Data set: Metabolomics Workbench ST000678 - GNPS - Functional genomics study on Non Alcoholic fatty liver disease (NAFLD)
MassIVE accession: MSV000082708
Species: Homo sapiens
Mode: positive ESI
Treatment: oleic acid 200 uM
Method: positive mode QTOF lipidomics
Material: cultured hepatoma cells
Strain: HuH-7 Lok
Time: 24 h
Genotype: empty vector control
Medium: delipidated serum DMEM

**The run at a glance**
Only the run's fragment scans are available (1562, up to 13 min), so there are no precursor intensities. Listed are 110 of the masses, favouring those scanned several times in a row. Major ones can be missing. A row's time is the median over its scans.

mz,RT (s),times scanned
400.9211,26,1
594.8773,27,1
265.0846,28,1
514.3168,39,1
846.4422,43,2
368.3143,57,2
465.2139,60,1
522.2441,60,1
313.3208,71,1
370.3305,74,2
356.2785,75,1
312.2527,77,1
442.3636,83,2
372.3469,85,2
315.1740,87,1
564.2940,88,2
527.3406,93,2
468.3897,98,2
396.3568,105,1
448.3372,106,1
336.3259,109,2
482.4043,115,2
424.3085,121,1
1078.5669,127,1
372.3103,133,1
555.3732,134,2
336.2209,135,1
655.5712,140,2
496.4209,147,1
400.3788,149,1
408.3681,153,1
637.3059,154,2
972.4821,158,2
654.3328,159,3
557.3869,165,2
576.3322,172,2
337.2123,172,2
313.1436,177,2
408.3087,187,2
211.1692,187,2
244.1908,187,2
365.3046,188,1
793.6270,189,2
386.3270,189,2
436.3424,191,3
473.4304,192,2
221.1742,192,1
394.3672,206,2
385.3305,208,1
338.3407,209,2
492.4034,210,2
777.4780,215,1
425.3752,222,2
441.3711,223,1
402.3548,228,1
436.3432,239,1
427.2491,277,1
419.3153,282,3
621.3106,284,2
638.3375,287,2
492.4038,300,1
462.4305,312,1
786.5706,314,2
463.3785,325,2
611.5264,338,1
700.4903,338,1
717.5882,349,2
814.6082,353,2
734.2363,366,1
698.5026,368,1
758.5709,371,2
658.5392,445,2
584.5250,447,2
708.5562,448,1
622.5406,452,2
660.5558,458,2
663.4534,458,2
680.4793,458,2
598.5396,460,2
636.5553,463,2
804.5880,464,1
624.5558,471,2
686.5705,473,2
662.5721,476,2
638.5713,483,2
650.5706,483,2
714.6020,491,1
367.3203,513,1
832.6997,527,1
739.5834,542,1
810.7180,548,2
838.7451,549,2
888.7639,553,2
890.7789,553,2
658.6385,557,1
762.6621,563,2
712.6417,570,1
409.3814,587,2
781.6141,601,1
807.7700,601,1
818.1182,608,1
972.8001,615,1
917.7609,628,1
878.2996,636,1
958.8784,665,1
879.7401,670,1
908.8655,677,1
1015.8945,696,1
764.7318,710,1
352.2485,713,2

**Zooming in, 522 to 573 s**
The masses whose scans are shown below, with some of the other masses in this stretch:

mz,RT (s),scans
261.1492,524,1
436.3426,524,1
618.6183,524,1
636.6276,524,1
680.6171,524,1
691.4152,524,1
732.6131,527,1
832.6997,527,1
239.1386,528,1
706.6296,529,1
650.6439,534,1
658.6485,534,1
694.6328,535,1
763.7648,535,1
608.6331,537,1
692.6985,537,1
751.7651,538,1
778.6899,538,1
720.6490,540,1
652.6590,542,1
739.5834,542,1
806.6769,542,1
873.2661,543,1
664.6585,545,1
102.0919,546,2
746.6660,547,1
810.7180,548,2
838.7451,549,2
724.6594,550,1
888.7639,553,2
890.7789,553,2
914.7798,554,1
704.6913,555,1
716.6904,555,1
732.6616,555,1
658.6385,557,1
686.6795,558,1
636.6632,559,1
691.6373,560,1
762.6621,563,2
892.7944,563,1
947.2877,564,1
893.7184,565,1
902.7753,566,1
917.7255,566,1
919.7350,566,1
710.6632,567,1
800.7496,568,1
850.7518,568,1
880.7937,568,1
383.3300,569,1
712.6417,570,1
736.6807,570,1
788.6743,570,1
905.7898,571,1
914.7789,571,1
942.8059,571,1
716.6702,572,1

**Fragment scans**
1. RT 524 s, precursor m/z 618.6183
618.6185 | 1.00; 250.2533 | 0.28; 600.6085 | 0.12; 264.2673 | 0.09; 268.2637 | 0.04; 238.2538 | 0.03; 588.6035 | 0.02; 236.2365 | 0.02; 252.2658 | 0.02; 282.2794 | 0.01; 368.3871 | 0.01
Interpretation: The ion is C41H80NO2+. (p = 0.99). Class: Sphingolipids.
Fragment ions: 236.2365 C16H30N+; 238.2538 C16H32N+; 250.2533 C17H32N+; 264.2673 C18H34N+; 268.2637 C17H34NO+; 282.2794 C18H36NO+; 368.3871 C24H50NO+; 600.6085 C41H78NO+; 618.6185 precursor

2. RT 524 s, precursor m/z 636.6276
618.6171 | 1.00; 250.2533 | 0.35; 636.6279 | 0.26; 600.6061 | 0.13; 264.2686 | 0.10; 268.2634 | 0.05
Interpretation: Tentatively the lipid Cer 41:1;O2 (C41H81NO3, [M+H]+). (p = 0.54).
Fragment ions: 250.2533 C17H32N+; 264.2686 C18H34N+; 268.2634 C17H34NO+; 600.6061 C41H78NO+; 618.6171 C41H80NO2+; 636.6279 precursor

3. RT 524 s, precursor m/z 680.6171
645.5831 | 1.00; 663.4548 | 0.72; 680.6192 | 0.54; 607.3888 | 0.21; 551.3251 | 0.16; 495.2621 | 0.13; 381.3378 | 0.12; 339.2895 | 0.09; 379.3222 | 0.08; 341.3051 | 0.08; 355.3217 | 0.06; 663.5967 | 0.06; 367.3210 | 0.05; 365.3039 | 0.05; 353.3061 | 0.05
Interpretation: Tentative composition C42H82NO5+.

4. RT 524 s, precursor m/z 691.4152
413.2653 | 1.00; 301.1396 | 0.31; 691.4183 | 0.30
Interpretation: Tentative composition C40H60NaO8+. (p = 0.78).
Fragment ions: 301.1396 C16H22NaO4+; 413.2653 C24H38NaO4+; 691.4183 precursor

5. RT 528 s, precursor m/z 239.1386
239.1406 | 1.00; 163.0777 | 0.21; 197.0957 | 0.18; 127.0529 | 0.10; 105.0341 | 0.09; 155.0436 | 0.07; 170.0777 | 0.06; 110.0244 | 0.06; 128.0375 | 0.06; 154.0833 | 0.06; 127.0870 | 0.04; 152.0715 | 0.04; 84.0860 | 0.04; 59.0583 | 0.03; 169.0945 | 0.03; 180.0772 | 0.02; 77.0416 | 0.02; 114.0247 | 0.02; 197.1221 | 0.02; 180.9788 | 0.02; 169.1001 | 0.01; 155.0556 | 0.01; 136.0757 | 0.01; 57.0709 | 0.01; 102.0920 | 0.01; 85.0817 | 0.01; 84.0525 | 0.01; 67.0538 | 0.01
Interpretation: Fragments with one fitting formula: 152.0715 C8H10NO2+, 127.0870 C6H11N2O+, 110.0244 C5H4NO2+, 102.0920 C5H12NO+, 57.0709 C4H9+. Formula: undetermined. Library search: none.

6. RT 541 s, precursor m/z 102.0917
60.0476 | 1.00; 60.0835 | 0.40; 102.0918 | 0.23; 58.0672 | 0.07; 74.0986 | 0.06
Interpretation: Tentative composition C5H12NO+.

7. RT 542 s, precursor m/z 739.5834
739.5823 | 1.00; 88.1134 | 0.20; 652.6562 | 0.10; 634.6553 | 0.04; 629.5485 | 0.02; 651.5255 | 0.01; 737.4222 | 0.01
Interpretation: The ion is C45H80NaO6+. Another ion of the same compound would help confirm this.

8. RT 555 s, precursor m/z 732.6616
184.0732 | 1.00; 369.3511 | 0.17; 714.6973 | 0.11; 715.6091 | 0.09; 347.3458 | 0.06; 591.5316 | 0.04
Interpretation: Formula candidates: C43H91NO5P+, score 0.13. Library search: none.

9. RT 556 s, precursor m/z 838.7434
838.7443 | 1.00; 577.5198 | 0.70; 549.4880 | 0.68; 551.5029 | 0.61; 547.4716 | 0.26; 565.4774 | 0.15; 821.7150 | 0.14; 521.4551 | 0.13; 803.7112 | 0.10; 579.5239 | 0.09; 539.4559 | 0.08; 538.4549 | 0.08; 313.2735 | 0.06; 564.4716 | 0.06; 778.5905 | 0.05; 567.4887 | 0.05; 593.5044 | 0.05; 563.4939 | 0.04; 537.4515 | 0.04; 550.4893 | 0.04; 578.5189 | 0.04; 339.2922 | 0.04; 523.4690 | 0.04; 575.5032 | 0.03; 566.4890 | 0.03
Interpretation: C51H100NO7+; most likely C51H96O7 as [M+NH4]+. No structure assigned. (p = 0.90).
Fragment ions: 313.2735 C19H37O3+; 521.4551 C33H61O4+; 523.4690 C33H63O4+; 537.4515 C33H61O5+; 549.4880 C35H65O4+; 551.5029 C35H67O4+; 577.5198 C37H69O4+; 803.7112 C51H95O6+; 838.7443 precursor

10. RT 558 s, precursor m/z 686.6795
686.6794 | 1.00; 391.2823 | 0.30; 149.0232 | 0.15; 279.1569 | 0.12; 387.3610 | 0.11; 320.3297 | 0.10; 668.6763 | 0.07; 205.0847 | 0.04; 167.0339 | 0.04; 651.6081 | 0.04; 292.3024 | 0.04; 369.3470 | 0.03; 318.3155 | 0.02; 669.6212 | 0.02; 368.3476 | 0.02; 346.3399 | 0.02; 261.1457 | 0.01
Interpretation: The ion is C46H88NO2+. Another ion of the same compound would help confirm this.

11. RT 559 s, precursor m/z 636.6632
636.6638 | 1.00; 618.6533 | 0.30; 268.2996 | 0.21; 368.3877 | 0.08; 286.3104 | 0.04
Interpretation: [M+H]+ of C42H85NO2; a weak lead is N-[(2S,3R)-3-hydroxyoctadecan-2-yl]tetracosanamide, CCCCCCCCCCCCCCCCCCCCCCCC(=O)NC(C)C(O)CCCCCCCCCCCCCCC or something close to it. (p = 0.53).
Fragment ions: 268.2996 C18H38N+; 286.3104 C18H40NO+; 368.3877 C24H50NO+; 618.6533 C42H84NO+; 636.6638 precursor

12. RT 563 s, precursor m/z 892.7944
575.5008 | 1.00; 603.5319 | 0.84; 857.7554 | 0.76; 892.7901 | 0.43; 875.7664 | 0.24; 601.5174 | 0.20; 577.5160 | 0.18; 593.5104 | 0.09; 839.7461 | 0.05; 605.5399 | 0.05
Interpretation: C55H106NO7+; most likely C55H102O7 as [M+NH4]+. No structure assigned. (p = 0.98).
Fragment ions: 575.5008 C37H67O4+; 577.5160 C37H69O4+; 593.5104 C37H69O5+; 603.5319 C39H71O4+; 839.7461 C55H99O5+; 857.7554 C55H101O6+; 875.7664 C55H103O7+; 892.7901 precursor

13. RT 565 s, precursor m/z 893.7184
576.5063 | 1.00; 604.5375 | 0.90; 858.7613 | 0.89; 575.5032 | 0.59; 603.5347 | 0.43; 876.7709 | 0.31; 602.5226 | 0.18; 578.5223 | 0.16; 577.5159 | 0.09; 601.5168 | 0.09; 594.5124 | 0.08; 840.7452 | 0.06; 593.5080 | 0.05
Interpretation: Tentative composition C55H98NaO7+.
Fragment ions: 593.5080 C35H70NaO5+

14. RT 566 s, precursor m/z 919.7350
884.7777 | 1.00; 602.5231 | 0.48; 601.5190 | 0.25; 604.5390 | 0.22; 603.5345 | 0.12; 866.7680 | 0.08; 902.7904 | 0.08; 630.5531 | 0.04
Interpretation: Comes out with scan 12, and the two masses fit one molecule, C55H102O7, as [M+NH4]+ there and [M+2Na-H]+ here. Without that clue: The ion is C57H100NaO7+. (p = 0.96) Class: Glycerolipids. Another ion of the same compound would help confirm this.

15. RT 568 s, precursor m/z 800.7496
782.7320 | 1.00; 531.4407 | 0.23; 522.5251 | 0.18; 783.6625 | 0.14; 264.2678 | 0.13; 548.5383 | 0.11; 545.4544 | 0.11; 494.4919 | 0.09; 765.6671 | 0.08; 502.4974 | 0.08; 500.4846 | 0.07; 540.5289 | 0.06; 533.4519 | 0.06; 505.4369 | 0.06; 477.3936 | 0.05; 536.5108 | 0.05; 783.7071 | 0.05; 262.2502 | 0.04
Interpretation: Tentative composition C52H98NO4+.

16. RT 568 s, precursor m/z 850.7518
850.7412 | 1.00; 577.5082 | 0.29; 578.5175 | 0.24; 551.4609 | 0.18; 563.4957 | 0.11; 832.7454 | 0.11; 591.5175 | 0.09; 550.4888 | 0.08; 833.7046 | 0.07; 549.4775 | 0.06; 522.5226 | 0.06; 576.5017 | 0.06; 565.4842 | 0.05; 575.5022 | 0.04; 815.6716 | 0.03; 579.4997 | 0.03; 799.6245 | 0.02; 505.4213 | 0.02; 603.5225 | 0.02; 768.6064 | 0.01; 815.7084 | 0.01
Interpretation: Tentative composition C52H100NO7+. This scan alone may not settle the call. (p = 0.79).
Fragment ions: 522.5226 C34H68NO2+; 549.4775 C34H63NO4+•; 565.4842 C35H65O5+; 575.5022 C37H67O4+; 576.5017 C36H66NO4+; 577.5082 C36H67NO4+•; 578.5175 C36H68NO4+; 579.4997 C36H67O5+; 591.5175 C34H71O7+; 815.7084 C52H95O6+; 850.7412 precursor

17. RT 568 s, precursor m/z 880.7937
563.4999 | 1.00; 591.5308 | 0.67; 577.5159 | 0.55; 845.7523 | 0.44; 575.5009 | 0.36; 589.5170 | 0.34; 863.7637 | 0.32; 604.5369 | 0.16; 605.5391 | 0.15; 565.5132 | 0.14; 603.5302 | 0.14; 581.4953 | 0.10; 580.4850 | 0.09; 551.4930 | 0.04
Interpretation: Tentative composition C54H106NO7+.
Fragment ions: 563.4999 C36H67O4+; 577.5159 C37H69O4+; 591.5308 C38H71O4+; 605.5391 C38H71NO4+•

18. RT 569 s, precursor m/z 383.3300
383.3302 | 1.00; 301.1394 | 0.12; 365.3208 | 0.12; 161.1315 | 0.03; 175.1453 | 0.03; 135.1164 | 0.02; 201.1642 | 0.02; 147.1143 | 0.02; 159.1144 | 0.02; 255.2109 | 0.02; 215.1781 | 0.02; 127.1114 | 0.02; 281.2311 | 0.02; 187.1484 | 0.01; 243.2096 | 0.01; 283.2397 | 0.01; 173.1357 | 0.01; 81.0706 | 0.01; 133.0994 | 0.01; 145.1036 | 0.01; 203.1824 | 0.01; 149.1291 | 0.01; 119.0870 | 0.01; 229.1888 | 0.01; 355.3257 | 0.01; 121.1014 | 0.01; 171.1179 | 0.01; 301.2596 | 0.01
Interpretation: The ion is C27H43O+. (p = 0.99).
Fragment ions: 81.0706 C6H9+; 121.1014 C9H13+; 127.1114 C8H15O+; 135.1164 C10H15+; 161.1315 C12H17+; 171.1179 C13H15+; 187.1484 C14H19+; 201.1642 C15H21+; 215.1781 C16H23+; 243.2096 C18H27+; 255.2109 C19H27+; 365.3208 C27H41+; 383.3302 precursor
Structure candidates, most likely first: 0.25 7-dehydrodesmosterol, CC(C)=CCCC(C)C1CCC2C3=CC=C4CC(O)CCC4(C)C3CCC21C as [M+H]+; 0.07 3beta-hydroxy-5-cholesten-26-al, CC(C=O)CCCC(C)C1CCC2C3CC=C4CC(O)CCC4(C)C3CCC12C as [M+H-H2O]+; 0.04 24-oxocholesterol (LMST01010133), CC(C)C(=O)CCC(C)C1CCC2C3CC=C4CC(O)CCC4(C)C3CCC12C as [M+H-H2O]+; 0.04 cholest-5-en-23-yn-3beta-ol, CC(C)C#CCC(C)C1CCC2C3CC=C4CC(O)CCC4(C)C3CCC12C as [M+H]+; 0.60 something else

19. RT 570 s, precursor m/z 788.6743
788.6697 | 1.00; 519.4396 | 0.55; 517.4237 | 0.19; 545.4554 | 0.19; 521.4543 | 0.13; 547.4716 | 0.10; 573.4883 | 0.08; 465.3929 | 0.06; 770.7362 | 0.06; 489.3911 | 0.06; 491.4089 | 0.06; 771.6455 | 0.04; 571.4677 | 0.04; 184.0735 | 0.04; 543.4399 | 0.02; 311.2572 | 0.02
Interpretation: Level 3: TG 46:4 | C49H86O6 | [M+NH4]+. Only the total of carbons and double bonds is known.
Fragment ions: 311.2572 C19H35O3+; 465.3929 C29H53O4+; 489.3911 C31H53O4+; 491.4089 C31H55O4+; 517.4237 C33H57O4+; 519.4396 C33H59O4+; 521.4543 C33H61O4+; 543.4399 C35H59O4+; 545.4554 C35H61O4+; 547.4716 C35H63O4+; 573.4883 C37H65O4+; 771.6455 C49H87O6+; 788.6697 precursor

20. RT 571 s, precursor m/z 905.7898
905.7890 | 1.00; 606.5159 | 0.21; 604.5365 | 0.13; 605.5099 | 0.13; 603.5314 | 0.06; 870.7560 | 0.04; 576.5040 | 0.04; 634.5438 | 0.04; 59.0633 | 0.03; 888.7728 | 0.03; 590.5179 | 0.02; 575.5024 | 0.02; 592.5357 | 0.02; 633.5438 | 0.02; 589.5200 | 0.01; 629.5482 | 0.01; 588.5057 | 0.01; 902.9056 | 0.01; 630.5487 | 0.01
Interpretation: Tentative composition C55H105N2O7+. Another ion of the same compound would help confirm this. (p = 0.84).
Fragment ions: 589.5200 C38H69O4+; 630.5487 C40H72NO4+; 634.5438 C39H72NO5+; 870.7560 C55H100NO6+; 905.7890 precursor

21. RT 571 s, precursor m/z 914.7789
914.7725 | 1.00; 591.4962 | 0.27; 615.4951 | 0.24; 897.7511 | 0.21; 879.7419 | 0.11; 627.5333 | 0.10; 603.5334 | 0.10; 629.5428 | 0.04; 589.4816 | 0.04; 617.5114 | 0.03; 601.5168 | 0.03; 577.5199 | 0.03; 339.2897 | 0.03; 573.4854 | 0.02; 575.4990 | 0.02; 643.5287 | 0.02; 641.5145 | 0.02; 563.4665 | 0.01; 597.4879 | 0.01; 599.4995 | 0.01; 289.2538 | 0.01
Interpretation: Losses from the precursor: NH3 to 897.7511, H2O + NH3 to 879.7419. Formula: undetermined. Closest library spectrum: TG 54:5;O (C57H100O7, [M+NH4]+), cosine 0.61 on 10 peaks; too weak to name it. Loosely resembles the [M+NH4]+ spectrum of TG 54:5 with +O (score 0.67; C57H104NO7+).

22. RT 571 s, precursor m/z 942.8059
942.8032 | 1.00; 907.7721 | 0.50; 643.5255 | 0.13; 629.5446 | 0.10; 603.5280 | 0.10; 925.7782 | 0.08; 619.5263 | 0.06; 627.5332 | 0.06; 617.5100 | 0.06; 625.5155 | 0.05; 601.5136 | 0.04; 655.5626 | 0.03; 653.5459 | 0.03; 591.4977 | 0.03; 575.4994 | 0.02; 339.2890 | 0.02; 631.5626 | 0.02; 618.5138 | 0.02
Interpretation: Losses from the precursor: NH3 to 925.7782, H2O + NH3 to 907.7721. Formula: undetermined. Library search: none. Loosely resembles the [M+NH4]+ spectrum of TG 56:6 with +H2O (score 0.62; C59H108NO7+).

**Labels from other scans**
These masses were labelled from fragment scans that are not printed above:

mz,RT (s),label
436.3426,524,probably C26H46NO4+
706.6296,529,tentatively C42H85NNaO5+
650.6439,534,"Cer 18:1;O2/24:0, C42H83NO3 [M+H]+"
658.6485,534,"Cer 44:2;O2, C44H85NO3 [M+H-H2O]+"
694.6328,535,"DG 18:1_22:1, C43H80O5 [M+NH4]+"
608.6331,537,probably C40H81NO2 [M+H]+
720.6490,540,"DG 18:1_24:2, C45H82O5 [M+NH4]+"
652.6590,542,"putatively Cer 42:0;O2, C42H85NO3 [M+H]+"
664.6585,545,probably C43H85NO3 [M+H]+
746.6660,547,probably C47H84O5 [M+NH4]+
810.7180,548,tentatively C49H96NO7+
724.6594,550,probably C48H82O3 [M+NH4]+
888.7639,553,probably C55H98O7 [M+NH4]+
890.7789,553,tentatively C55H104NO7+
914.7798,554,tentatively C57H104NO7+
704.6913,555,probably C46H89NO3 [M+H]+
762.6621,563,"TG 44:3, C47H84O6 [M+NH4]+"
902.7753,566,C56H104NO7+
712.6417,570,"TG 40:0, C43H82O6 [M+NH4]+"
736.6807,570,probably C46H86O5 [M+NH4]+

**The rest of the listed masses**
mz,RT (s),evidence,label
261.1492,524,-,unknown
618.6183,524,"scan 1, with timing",probably [M+H-H2O]+ of the molecule that gives 636.6276 (tentatively Cer 41:1;O2)
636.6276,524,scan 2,"tentatively Cer 41:1;O2, C41H81NO3 [M+H]+"
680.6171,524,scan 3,tentatively C42H82NO5+
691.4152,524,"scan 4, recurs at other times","tentatively C40H60NaO8+ (perhaps background, or a peak's tail)"
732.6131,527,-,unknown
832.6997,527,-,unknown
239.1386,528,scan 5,unknown
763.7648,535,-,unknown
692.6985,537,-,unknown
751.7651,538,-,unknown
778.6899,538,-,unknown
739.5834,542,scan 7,probably C45H80NaO6+
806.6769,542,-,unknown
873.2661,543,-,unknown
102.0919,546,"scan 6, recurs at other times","tentatively C5H12NO+ (perhaps background, or a peak's tail)"
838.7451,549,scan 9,probably C51H96O7 [M+NH4]+
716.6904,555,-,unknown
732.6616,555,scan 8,unknown
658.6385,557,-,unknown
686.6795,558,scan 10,probably C46H88NO2+
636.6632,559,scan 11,"tentatively N-[(2S,3R)-3-hydroxyoctadecan-2-yl]tetracosanamide or an isomer, C42H85NO2 [M+H]+"
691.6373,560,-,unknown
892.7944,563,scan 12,probably C55H102O7 [M+NH4]+
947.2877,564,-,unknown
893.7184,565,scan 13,tentatively C55H98NaO7+
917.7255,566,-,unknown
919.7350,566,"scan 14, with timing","probably C57H100NaO7+, though it may just be [M+2Na-H]+ of the molecule that gives 892.7944 (C55H102O7)"
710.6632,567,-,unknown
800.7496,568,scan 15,tentatively C52H98NO4+
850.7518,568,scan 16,tentatively C52H100NO7+
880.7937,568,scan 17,tentatively C54H106NO7+
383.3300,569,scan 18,C27H43O+
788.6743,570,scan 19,"TG 46:4, C49H86O6 [M+NH4]+"
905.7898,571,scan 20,tentatively C55H105N2O7+
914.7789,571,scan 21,unknown
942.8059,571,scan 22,unknown
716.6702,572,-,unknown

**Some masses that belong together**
- At 524 s, 2 masses probably come from one molecule, tentatively Cer 41:1;O2 (C41H81NO3): 636.6276 [M+H]+ and 618.6183 [M+H-H2O]+.